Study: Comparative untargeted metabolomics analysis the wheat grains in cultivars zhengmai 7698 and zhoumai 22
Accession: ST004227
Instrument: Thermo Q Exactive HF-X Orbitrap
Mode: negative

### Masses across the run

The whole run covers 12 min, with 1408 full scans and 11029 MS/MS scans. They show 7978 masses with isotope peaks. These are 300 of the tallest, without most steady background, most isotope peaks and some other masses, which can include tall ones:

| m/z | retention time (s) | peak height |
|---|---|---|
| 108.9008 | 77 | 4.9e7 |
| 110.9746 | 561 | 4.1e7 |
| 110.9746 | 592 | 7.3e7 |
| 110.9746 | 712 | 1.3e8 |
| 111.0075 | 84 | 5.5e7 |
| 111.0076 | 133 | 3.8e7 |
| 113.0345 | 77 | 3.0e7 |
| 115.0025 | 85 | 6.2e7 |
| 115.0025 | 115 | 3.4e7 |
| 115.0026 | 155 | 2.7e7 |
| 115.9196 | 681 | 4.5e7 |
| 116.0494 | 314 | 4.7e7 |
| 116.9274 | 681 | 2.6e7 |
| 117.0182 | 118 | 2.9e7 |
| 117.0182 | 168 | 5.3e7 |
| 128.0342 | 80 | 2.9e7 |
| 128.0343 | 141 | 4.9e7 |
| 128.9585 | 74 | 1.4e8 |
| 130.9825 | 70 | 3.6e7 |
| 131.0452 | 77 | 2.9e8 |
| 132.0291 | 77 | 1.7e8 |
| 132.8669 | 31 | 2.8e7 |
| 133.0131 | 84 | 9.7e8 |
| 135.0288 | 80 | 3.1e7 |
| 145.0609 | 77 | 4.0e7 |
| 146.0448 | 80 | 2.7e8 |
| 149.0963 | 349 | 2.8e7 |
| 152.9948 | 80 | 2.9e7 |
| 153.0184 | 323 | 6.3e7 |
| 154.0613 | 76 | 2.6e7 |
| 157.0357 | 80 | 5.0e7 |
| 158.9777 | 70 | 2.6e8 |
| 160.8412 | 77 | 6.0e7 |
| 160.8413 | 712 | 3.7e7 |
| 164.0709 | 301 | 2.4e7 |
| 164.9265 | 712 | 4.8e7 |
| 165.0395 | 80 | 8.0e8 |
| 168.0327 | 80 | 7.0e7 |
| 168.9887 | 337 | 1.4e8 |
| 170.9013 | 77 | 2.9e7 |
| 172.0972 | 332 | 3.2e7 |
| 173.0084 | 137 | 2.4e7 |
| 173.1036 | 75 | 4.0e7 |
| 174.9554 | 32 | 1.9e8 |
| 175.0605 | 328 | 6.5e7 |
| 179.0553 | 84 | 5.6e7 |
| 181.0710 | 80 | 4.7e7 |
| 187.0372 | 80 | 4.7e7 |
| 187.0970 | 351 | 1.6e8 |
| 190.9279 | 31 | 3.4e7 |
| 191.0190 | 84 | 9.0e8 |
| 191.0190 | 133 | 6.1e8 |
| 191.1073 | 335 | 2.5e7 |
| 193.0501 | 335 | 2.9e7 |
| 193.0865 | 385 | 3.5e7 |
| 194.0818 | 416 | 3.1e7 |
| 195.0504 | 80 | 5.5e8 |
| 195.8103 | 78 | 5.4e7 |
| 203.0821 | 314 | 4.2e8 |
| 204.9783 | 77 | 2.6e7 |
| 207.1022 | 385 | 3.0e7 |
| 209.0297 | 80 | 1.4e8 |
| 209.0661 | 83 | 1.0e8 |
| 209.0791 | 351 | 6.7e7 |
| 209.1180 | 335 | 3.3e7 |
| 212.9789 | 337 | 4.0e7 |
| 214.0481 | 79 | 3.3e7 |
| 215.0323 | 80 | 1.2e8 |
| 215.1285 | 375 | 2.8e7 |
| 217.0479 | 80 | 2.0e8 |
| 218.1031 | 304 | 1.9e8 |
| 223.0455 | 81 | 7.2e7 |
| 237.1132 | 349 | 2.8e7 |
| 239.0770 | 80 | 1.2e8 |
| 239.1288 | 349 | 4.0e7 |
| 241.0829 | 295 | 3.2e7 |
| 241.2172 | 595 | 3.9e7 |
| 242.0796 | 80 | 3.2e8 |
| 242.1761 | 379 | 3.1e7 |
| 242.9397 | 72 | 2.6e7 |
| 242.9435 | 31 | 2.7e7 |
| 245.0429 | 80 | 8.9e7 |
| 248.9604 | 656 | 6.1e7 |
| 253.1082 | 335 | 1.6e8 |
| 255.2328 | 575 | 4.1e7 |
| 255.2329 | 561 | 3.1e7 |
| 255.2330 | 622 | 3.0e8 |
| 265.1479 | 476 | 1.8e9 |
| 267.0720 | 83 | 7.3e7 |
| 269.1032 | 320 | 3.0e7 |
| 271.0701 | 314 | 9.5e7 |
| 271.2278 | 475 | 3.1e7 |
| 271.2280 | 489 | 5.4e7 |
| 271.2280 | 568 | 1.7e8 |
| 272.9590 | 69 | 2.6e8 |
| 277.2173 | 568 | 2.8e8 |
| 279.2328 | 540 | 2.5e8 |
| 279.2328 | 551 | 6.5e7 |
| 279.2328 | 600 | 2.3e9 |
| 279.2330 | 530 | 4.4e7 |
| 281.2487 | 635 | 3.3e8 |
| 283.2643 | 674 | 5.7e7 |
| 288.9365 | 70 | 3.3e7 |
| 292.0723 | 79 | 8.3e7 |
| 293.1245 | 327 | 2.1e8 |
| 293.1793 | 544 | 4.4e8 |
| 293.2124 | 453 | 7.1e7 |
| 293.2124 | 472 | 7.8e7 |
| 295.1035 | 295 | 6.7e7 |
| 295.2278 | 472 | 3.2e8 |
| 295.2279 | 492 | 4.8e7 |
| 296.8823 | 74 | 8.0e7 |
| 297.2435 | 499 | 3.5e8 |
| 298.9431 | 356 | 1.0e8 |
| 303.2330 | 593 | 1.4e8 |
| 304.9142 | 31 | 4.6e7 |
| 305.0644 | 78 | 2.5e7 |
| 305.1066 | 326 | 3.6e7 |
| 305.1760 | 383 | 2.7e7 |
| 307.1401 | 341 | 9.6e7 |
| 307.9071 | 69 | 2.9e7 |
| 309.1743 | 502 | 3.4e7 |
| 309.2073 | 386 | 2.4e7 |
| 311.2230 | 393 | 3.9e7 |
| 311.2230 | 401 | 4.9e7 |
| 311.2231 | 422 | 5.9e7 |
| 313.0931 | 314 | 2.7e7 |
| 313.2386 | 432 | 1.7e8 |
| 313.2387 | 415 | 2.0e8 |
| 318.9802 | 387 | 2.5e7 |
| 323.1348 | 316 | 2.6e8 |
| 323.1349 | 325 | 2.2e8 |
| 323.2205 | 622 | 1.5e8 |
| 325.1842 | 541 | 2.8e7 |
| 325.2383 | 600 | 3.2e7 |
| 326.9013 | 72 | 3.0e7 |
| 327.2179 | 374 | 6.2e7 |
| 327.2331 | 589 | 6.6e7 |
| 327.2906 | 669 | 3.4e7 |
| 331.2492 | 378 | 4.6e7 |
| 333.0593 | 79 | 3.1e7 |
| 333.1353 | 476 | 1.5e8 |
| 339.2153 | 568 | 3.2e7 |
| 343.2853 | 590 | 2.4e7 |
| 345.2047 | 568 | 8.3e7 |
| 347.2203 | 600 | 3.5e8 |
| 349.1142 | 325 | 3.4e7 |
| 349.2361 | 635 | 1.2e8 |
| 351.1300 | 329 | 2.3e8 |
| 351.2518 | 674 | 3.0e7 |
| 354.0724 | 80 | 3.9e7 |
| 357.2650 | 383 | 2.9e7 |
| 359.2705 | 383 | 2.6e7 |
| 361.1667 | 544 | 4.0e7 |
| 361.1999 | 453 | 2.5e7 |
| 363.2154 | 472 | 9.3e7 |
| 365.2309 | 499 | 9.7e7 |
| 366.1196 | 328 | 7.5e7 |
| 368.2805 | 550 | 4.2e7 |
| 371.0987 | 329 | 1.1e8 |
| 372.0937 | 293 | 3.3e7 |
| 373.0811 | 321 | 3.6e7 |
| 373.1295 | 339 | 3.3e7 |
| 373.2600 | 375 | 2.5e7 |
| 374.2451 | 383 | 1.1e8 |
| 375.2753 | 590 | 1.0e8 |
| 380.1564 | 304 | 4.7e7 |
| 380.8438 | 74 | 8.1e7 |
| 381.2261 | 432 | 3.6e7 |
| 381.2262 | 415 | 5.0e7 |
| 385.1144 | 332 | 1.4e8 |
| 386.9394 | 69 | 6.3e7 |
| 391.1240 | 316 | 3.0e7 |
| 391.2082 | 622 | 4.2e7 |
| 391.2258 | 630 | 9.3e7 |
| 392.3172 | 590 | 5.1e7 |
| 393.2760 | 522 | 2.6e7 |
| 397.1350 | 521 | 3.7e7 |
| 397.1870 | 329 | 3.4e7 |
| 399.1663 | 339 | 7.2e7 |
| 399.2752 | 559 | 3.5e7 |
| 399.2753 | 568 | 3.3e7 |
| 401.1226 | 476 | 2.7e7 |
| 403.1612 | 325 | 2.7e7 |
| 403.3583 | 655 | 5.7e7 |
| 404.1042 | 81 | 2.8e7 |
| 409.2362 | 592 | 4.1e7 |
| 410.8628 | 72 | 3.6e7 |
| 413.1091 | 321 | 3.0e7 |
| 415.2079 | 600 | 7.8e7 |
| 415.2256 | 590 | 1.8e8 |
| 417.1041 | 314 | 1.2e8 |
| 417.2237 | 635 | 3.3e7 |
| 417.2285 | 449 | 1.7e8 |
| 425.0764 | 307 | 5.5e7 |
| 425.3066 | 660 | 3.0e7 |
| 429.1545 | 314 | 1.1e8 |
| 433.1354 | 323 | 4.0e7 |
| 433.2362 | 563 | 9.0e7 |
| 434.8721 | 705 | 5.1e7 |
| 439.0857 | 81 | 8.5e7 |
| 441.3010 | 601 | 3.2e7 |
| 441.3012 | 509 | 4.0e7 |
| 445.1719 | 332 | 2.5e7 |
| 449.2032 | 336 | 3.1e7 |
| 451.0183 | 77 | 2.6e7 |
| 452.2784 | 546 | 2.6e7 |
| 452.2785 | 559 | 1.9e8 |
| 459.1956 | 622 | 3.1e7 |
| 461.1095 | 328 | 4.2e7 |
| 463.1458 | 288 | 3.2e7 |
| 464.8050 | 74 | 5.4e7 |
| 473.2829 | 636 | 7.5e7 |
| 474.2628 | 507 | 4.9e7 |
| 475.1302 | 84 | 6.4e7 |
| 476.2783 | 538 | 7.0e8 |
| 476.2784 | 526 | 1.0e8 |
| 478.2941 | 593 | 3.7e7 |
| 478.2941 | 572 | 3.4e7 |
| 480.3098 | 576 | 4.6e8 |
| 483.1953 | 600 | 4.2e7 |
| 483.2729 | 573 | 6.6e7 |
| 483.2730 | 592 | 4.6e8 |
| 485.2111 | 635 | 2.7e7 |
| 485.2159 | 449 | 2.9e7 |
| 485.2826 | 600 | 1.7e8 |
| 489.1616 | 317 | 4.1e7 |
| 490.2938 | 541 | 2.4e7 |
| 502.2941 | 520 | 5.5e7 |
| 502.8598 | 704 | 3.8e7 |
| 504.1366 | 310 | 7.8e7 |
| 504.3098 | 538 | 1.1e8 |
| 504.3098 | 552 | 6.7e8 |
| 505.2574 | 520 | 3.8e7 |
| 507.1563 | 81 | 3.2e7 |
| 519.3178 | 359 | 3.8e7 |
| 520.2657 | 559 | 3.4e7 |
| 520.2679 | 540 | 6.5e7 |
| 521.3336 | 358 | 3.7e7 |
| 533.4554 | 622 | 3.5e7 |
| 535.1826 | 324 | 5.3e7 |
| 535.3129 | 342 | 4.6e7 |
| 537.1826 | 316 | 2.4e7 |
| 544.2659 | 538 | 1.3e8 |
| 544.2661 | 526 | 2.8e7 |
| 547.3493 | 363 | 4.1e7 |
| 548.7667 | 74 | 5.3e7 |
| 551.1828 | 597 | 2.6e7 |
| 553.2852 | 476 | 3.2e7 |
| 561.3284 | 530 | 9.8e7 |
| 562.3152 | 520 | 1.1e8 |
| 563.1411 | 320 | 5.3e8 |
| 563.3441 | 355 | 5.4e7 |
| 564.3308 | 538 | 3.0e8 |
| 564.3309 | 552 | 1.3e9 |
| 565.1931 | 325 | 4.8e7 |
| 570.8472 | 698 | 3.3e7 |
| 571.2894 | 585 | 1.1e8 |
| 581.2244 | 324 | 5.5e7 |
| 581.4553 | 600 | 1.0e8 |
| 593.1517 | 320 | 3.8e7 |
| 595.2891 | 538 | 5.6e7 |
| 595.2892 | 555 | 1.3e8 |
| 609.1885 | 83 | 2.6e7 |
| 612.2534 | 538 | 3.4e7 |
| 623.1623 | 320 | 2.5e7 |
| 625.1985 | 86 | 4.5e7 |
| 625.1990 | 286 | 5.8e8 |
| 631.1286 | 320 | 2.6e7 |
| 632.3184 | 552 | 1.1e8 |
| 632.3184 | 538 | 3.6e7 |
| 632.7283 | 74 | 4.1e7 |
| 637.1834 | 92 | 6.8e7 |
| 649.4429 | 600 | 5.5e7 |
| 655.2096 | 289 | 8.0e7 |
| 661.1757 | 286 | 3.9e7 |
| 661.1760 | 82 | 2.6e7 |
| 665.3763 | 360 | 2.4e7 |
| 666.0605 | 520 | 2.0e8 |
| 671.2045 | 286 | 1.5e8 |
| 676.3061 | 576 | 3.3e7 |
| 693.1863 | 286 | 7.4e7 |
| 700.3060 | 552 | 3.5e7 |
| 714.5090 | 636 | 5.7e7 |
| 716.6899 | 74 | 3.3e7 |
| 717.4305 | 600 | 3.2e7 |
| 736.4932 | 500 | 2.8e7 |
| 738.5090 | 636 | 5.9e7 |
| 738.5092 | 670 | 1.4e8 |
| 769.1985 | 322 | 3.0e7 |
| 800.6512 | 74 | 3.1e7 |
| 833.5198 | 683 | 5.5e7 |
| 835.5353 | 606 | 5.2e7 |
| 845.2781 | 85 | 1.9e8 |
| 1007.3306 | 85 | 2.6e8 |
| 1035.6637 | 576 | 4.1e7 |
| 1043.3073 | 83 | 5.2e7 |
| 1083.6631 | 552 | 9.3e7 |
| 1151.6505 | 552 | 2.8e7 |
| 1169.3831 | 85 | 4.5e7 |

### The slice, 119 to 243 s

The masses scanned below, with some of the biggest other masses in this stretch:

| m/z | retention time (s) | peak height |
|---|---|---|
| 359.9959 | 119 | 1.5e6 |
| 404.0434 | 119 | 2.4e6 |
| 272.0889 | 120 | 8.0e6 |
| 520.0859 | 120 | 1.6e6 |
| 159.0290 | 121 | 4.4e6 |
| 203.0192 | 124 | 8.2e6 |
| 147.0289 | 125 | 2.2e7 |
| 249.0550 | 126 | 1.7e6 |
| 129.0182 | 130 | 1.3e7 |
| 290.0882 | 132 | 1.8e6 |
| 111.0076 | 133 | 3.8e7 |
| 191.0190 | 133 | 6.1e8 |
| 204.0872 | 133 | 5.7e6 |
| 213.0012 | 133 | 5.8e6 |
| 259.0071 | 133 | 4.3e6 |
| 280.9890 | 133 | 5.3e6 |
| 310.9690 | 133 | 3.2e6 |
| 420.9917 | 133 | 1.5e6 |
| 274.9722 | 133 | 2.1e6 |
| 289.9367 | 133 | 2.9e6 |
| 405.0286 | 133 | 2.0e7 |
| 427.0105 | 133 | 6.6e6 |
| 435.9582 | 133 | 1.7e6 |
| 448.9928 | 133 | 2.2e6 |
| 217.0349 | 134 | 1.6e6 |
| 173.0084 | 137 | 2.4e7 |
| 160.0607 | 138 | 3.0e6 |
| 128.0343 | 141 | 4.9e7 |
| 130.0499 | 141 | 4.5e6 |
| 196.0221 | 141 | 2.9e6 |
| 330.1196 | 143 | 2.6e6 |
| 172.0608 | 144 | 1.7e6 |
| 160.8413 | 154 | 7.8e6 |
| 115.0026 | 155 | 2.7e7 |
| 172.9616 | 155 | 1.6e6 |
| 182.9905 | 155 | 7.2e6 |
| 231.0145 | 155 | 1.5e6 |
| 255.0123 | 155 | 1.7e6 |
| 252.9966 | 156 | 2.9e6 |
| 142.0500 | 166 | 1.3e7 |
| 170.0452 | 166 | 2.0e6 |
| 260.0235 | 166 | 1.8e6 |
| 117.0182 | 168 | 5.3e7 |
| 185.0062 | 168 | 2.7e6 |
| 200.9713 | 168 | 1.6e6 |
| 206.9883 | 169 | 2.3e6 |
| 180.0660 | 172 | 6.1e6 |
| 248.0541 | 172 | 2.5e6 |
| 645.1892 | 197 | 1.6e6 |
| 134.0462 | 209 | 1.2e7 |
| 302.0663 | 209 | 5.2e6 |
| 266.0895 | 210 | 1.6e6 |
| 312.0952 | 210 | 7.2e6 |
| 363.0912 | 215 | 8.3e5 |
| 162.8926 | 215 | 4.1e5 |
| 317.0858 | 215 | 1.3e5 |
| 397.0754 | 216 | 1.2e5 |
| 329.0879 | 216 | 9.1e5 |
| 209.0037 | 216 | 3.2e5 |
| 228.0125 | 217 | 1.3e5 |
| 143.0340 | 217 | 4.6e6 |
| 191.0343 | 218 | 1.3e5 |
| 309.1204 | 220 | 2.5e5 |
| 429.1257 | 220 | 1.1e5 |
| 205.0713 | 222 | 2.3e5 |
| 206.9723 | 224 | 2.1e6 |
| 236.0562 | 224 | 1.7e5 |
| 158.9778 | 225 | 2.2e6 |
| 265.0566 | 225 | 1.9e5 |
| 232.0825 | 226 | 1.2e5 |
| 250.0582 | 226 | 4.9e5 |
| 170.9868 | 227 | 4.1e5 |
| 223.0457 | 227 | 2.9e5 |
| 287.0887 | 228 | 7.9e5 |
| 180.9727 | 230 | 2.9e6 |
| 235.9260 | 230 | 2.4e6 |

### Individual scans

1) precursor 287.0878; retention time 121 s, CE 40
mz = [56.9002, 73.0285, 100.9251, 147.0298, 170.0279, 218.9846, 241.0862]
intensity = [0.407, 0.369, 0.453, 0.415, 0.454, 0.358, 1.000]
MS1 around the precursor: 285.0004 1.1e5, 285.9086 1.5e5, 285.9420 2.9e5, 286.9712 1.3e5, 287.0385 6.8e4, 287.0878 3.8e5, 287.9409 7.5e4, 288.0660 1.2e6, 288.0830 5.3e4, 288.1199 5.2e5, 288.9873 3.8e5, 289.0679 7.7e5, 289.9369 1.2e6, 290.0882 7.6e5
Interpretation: Best ion formula, uncertain: C11H15N2O7-. A better scan would help confirm this.

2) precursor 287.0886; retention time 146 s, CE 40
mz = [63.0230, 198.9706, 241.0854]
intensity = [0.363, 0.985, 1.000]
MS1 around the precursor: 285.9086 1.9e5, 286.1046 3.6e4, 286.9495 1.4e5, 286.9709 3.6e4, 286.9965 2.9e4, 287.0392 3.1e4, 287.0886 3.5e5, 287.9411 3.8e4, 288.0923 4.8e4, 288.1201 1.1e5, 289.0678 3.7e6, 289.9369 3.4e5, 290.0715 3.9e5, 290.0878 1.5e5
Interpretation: Best ion formula, uncertain: C11H15N2O7-.

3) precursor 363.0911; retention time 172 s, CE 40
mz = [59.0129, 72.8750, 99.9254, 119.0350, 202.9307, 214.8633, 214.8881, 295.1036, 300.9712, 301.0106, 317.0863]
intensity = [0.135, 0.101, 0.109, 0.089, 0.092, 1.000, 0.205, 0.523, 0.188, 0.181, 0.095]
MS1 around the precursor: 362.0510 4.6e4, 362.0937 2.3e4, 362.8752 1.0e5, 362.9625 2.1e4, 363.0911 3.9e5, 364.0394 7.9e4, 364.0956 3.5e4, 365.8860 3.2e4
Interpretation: Best ion formula, uncertain: C12H20NaO11-. Another ion of the same compound would help confirm this. Much of the strong signal is not assigned to this ion.

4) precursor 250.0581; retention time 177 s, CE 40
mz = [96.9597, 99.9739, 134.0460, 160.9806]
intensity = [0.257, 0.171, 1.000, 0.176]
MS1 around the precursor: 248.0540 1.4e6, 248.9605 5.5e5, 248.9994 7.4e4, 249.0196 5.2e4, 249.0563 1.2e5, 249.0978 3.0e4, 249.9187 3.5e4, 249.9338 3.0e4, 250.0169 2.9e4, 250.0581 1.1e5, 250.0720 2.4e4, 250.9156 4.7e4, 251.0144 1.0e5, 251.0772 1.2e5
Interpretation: Best ion formula, uncertain: C9H8N5O4-. The spectrum may be mixed.
Peaks:
- 134.0460: C5H4N5-

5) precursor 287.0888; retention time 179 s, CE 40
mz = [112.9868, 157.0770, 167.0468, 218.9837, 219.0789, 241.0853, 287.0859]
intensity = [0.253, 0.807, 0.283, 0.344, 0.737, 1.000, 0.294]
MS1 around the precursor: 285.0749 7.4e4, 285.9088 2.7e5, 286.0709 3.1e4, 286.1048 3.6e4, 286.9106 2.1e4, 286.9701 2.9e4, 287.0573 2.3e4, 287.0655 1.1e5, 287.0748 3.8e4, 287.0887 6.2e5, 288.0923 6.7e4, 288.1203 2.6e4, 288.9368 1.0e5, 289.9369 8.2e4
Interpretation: Best ion formula, uncertain: C11H15N2O7-. A better scan would help confirm this.

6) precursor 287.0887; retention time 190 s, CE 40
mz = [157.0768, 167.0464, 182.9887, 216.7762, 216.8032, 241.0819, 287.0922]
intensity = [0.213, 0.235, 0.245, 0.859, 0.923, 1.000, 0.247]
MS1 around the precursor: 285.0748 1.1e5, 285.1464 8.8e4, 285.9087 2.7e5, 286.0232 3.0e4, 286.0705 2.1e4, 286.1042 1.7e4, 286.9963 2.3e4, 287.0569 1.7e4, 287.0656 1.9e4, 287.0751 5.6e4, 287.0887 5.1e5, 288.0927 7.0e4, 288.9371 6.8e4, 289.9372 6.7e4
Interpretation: Best ion formula, uncertain: C11H15N2O7-. A better scan would help confirm this. Much of the strong signal is not assigned to this ion.

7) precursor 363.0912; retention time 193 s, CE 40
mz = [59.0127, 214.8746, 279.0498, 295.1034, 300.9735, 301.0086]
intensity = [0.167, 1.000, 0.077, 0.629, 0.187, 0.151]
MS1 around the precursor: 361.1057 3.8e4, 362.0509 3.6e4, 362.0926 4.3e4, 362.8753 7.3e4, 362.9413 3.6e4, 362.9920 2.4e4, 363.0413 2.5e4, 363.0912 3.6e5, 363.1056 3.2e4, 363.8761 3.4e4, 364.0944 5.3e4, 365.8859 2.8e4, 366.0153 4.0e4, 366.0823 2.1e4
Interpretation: Best ion formula, uncertain: C12H20NaO11-. Another ion of the same compound would help confirm this. Much of the strong signal is not assigned to this ion.

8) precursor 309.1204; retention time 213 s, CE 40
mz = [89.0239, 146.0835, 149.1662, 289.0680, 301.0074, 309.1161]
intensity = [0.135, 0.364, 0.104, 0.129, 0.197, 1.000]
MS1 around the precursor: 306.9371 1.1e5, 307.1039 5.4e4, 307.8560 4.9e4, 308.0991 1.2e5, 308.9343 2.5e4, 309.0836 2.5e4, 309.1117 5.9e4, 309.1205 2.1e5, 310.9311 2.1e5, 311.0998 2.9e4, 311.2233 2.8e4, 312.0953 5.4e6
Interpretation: Best ion formula, uncertain: C12H21O9-. A better scan would help confirm this.

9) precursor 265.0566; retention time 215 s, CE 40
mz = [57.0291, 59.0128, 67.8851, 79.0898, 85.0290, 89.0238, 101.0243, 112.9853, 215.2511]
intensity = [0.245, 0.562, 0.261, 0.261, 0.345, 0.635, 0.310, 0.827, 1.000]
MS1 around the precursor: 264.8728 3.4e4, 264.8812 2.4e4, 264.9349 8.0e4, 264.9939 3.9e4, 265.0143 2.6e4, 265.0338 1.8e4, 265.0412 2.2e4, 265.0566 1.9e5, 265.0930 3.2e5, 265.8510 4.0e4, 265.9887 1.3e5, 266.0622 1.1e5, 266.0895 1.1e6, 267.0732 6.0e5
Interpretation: Losses from the precursor: C6H8O6 to 89.0238. Formula: undetermined. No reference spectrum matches. The spectrum may be mixed.

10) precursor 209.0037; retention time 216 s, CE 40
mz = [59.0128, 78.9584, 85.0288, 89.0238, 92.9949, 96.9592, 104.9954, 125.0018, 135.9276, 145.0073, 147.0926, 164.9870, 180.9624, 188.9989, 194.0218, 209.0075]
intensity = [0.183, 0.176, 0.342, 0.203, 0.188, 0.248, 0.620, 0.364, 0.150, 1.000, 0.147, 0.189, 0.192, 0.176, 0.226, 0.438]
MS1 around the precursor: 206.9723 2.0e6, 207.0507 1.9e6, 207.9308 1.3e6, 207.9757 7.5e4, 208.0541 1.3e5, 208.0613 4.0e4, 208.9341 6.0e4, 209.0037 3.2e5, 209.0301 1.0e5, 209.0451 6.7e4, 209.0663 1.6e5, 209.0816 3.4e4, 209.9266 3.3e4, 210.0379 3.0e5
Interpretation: Best ion formula, uncertain: C5H3F6O2-. The spectrum may be mixed.
Peaks:
- 145.0073: C4H2F5- loss of CHFO2
- 125.0018: C4HF4- loss of CH2F2O2
- 104.9954: C4F3-
- 92.9949: C3F3-
- 59.0128: C2H3O2-

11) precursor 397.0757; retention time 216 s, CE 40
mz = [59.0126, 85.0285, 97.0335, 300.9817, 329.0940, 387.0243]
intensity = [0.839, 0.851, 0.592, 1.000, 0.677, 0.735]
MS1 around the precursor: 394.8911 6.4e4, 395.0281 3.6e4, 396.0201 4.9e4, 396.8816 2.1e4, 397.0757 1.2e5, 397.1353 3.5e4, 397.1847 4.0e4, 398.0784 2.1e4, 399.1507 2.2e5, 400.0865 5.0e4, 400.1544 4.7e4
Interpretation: Best ion formula, uncertain: C15H18NaO11-. Another ion of the same compound would help confirm this.

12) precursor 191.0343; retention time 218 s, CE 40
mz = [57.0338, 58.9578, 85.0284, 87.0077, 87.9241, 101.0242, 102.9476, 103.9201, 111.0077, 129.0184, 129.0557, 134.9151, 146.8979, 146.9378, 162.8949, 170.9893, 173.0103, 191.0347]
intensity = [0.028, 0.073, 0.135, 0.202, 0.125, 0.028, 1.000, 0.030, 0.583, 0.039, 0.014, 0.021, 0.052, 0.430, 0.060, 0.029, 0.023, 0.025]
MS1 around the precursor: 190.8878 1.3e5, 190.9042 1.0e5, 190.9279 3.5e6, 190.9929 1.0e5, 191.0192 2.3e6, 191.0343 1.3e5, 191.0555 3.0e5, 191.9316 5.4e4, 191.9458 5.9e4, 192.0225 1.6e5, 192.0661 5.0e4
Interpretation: Reads as inorganic or metal-containing ion. The spectrum may be mixed.

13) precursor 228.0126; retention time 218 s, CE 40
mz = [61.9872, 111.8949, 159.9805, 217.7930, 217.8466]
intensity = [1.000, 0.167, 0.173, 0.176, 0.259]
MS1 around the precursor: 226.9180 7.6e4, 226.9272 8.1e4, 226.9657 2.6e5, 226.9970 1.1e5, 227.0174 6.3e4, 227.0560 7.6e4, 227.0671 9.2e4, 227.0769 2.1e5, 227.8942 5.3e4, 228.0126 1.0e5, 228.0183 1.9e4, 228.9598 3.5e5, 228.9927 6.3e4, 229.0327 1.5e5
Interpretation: Reads as inorganic or metal-containing ion. The spectrum may be mixed.

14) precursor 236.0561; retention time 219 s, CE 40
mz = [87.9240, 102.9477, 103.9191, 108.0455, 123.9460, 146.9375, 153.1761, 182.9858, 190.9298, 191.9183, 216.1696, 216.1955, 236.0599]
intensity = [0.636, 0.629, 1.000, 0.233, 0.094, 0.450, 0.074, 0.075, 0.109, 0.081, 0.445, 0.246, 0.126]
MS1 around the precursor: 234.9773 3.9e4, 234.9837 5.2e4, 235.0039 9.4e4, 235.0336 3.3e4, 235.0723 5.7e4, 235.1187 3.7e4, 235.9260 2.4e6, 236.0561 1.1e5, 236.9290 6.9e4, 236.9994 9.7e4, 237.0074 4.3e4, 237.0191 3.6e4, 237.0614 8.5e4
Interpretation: Reads as inorganic or metal-containing ion. The spectrum may be mixed.

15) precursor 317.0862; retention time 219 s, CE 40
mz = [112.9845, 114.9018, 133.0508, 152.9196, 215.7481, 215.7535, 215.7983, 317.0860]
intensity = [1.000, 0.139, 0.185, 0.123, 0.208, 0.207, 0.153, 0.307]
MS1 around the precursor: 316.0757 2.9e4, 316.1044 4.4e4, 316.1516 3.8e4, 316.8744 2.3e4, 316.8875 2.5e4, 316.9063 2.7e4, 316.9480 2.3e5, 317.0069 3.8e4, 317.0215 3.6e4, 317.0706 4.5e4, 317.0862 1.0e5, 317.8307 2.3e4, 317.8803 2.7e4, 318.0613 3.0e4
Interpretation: Best ion formula, uncertain: C11H18NaO9-. Another ion of the same compound would help confirm this. The spectrum may be mixed.

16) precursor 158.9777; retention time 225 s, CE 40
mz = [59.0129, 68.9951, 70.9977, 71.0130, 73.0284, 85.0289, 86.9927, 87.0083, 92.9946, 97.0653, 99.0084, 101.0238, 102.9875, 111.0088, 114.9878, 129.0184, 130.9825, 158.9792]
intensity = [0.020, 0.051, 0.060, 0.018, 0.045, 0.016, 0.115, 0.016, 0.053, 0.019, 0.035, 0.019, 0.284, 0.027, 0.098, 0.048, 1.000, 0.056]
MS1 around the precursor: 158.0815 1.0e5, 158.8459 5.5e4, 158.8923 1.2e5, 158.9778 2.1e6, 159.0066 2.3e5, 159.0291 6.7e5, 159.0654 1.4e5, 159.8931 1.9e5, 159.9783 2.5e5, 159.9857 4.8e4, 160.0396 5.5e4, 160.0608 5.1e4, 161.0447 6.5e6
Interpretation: Likely magnesium adduct ion: MgC3H3O6-.

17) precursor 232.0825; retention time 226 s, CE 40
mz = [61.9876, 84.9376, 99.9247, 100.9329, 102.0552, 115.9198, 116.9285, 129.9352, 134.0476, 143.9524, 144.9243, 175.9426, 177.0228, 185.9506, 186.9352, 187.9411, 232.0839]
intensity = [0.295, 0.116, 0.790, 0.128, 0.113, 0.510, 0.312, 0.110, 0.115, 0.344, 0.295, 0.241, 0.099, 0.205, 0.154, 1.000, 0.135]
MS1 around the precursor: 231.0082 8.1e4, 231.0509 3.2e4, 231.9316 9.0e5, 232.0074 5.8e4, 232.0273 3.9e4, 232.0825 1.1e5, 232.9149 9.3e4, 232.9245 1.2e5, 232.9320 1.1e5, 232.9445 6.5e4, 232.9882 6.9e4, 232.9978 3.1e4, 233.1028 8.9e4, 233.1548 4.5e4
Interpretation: Reads as inorganic or metal-containing ion. The spectrum may be mixed.

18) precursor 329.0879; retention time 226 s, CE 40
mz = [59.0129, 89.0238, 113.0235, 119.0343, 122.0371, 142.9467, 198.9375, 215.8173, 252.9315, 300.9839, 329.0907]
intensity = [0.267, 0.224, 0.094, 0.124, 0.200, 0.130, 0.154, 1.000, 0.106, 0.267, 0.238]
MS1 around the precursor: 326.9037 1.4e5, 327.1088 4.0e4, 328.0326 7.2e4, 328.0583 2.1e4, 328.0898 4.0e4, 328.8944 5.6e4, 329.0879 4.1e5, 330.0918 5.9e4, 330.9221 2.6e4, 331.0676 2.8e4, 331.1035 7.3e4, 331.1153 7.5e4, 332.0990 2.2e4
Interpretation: Composition C14H17O9-; not identified further. A better scan would help confirm this. Much of the strong signal is not assigned to this ion.

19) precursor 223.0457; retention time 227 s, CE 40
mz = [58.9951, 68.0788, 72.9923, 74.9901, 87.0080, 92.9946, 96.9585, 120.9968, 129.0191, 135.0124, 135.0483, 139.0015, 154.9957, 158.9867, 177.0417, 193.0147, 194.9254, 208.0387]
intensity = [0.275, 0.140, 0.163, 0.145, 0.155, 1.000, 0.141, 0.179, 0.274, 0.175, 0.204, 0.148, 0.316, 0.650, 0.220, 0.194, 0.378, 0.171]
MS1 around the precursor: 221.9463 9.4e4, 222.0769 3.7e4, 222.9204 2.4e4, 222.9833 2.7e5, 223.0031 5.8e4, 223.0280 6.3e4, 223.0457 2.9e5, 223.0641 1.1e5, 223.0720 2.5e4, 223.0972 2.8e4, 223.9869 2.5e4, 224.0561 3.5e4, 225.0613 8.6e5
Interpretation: Best ion formula, uncertain: C7H11O8-. Another ion of the same compound would help confirm this. Much of the strong signal is not assigned to this ion. The spectrum may be mixed.

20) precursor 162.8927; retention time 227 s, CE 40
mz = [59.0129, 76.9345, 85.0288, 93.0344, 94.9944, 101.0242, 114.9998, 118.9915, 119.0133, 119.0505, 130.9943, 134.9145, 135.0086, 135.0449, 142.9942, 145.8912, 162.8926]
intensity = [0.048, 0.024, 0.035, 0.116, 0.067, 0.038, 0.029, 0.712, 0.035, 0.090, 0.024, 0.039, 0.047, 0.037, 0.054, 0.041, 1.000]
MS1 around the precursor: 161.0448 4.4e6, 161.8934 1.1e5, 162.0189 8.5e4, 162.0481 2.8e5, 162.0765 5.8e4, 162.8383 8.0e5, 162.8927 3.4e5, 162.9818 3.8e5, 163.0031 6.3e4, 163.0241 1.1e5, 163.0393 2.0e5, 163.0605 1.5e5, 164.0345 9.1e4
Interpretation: Formula: undetermined. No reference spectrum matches. The spectrum may be mixed.

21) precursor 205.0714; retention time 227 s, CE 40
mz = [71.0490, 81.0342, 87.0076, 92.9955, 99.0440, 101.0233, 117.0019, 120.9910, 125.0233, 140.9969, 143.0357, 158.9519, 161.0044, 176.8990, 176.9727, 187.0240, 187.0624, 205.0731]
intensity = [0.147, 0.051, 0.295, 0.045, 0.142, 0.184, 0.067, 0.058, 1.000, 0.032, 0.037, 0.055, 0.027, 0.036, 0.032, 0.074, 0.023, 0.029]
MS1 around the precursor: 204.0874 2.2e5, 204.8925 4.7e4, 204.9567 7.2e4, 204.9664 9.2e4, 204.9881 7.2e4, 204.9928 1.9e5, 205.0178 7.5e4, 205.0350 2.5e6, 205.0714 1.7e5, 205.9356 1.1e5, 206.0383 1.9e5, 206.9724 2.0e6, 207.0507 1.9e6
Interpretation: Best ion formula, uncertain: C8H13O6-. The spectrum may be mixed.
Peaks:
- 125.0233: C6H5O3-
- 101.0233: C4H5O3-
- 99.0440: C5H7O2-
- 87.0076: C3H3O3-
- 81.0342: C5H5O-
- 71.0490: C4H7O-

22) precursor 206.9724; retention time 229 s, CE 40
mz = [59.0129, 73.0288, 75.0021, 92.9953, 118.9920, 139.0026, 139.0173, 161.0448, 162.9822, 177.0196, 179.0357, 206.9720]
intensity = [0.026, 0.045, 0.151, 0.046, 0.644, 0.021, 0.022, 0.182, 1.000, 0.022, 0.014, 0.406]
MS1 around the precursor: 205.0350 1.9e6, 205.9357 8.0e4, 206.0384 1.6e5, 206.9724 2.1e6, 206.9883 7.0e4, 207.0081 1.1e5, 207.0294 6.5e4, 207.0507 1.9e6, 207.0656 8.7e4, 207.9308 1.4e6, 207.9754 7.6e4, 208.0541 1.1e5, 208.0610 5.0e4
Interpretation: Losses from the precursor: CO2 to 162.9822. Formula: undetermined. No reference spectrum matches. The spectrum may be mixed.

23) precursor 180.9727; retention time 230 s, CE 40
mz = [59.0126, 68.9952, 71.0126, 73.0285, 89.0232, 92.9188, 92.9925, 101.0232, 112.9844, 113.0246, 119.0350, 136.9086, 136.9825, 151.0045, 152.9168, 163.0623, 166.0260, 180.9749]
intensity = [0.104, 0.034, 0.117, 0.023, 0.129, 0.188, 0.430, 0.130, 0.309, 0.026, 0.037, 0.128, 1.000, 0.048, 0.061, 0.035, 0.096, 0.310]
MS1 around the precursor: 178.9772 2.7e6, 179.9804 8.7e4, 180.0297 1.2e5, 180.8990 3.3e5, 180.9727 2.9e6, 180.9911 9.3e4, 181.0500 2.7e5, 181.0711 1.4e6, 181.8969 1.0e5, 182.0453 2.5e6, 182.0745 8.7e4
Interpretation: Reads as inorganic or metal-containing ion.

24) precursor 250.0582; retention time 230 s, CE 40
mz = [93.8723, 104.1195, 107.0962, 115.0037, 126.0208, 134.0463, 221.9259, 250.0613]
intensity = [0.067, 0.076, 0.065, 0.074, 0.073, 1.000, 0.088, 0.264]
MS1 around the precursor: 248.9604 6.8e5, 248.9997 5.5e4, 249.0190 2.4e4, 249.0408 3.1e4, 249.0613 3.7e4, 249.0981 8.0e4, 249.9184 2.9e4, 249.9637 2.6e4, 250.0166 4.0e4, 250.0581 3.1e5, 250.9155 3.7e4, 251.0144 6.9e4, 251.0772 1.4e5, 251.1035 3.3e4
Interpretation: Best ion formula, uncertain: C9H8N5O4-. A better scan would help confirm this.
Possible structures for C9H9N5O4 [M-H]- (probability):
- 2-(9H-purin-6-ylamino)butanedioic acid, O=C(O)CC(Nc1ncnc2[nH]cnc12)C(=O)O (22%)
- 2-(6-aminopurin-9-yl)butanedioic acid, Nc1ncnc2c1ncn2C(CC(=O)O)C(=O)O (7%)
- other (71%)
Peaks:
- 134.0463: C5H4N5-
- 115.0037: C4H3O4-

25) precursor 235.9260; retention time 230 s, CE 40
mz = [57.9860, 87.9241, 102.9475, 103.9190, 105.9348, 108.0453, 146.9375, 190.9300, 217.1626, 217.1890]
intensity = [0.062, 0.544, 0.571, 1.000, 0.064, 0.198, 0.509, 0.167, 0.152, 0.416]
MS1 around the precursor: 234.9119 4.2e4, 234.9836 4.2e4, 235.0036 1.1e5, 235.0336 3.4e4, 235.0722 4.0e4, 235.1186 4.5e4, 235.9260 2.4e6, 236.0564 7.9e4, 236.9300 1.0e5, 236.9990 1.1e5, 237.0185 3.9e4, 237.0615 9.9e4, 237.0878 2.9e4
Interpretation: Reads as inorganic or metal-containing ion.

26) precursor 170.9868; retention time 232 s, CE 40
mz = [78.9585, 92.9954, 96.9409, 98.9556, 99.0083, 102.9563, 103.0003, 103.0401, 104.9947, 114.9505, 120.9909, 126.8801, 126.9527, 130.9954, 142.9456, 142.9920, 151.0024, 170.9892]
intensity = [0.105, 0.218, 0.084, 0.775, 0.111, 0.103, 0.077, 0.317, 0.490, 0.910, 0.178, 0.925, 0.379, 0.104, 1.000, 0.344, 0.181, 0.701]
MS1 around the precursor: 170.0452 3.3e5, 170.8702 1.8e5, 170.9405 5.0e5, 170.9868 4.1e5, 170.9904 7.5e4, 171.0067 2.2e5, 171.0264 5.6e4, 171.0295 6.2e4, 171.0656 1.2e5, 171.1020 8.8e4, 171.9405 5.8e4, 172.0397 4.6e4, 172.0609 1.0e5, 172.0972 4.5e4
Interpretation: Losses from the precursor: CO to 142.9920. Formula: undetermined. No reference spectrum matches. The spectrum may be mixed.

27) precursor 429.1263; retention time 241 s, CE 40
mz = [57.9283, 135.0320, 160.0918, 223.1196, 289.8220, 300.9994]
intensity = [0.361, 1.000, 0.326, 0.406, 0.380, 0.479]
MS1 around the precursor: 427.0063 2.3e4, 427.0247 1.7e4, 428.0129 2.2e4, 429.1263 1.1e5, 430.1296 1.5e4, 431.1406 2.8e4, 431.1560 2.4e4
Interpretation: Best ion formula, uncertain: C16H21N4O10-. Much of the strong signal is not assigned to this ion.

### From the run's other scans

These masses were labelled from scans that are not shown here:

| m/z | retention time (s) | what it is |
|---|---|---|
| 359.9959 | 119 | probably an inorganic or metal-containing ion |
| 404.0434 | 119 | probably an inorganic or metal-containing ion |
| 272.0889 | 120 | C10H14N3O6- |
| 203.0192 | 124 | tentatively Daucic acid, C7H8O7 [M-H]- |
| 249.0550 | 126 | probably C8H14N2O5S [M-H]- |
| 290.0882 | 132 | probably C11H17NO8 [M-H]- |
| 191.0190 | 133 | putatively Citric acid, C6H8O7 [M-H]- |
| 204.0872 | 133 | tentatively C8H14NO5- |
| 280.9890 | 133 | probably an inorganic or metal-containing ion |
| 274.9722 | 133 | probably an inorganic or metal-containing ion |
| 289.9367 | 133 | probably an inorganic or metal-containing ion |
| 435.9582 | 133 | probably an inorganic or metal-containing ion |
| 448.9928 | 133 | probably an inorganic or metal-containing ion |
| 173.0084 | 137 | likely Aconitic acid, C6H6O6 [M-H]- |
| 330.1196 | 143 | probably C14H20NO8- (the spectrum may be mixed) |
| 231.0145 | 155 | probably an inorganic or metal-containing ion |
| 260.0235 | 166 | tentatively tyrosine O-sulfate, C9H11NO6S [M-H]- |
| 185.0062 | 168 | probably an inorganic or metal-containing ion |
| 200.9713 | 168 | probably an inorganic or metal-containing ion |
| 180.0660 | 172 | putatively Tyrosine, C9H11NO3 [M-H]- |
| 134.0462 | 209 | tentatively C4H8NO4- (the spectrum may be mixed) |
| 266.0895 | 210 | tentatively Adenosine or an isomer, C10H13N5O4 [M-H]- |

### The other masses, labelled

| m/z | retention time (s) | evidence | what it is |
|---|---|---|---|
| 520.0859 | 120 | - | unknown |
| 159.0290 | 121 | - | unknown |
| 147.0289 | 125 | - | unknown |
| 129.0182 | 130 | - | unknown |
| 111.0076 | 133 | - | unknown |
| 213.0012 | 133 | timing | probably [M+Na-2H]- of the molecule that gives 191.0190 (putatively Citric acid) |
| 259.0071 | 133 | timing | probably [M-H+HCOONa]- of the molecule that gives 191.0190 (putatively Citric acid) |
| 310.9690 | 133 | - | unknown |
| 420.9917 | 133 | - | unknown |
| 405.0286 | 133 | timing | probably [2M+Na-2H]- of the molecule that gives 191.0190 (putatively Citric acid) |
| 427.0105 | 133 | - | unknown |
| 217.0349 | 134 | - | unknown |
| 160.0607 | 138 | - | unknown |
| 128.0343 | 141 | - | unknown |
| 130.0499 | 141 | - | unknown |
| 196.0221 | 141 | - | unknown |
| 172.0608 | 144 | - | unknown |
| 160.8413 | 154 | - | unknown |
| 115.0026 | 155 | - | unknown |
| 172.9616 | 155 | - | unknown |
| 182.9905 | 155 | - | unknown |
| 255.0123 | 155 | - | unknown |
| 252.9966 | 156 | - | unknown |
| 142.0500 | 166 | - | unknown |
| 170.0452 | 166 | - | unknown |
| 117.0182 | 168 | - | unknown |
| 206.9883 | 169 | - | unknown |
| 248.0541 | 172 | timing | probably [M-H+HCOONa]- of the molecule that gives 180.0660 (putatively Tyrosine) |
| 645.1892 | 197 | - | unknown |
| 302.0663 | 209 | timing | probably [M+Cl]- of the molecule that gives 266.0895 (tentatively Adenosine or an isomer) |
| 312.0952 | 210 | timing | probably [M+HCOO]- of the molecule that gives 266.0895 (tentatively Adenosine or an isomer) |
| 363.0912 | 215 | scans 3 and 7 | tentatively C12H20NaO11- (the spectrum may be mixed) |
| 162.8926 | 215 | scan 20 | unknown |
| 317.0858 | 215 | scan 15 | tentatively C11H18NaO9- (the spectrum may be mixed) |
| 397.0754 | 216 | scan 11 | tentatively C15H18NaO11- |
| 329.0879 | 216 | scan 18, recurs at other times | probably C14H17O9- (the spectrum may be mixed) (perhaps background, or a peak's tail) |
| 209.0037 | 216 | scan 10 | tentatively C5H3F6O2- (the spectrum may be mixed) |
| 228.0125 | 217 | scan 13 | probably an inorganic or metal-containing ion |
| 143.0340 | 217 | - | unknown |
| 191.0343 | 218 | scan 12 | probably an inorganic or metal-containing ion |
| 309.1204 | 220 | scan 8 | tentatively C12H21O9- |
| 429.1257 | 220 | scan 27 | tentatively C16H21N4O10- (the spectrum may be mixed) |
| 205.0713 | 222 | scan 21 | tentatively C8H13O6- (the spectrum may be mixed) |
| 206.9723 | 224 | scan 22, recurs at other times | unknown (perhaps background, or a peak's tail) |
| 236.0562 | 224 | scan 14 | probably an inorganic or metal-containing ion |
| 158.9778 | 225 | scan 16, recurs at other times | probably a magnesium adduct ion (perhaps background, or a peak's tail) |
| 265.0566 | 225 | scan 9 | unknown |
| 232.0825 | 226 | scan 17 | probably an inorganic or metal-containing ion |
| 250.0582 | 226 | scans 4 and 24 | tentatively C9H8N5O4- (the spectrum may be mixed) |
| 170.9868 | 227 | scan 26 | unknown |
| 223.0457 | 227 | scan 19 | tentatively C7H11O8- (the spectrum may be mixed) |
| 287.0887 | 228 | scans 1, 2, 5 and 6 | tentatively C11H15N2O7- |
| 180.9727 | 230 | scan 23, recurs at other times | probably an inorganic or metal-containing ion (perhaps background, or a peak's tail) |
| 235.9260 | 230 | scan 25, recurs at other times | probably an inorganic or metal-containing ion (perhaps background, or a peak's tail) |

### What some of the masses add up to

- At 133 s, 4 masses probably come from one molecule, putatively Citric acid (C6H8O7): 191.0190 [M-H]-, 213.0012 [M+Na-2H]-, 259.0071 [M-H+HCOONa]- and 405.0286 [2M+Na-2H]-.
- At 172 s, 2 masses probably come from one molecule, putatively Tyrosine (C9H11NO3): 180.0660 [M-H]- and 248.0541 [M-H+HCOONa]-.
- At 210 s, 3 masses probably come from one molecule, tentatively Adenosine or an isomer (C10H13N5O4): 266.0895 [M-H]-, 312.0952 [M+HCOO]- and 302.0663 [M+Cl]-.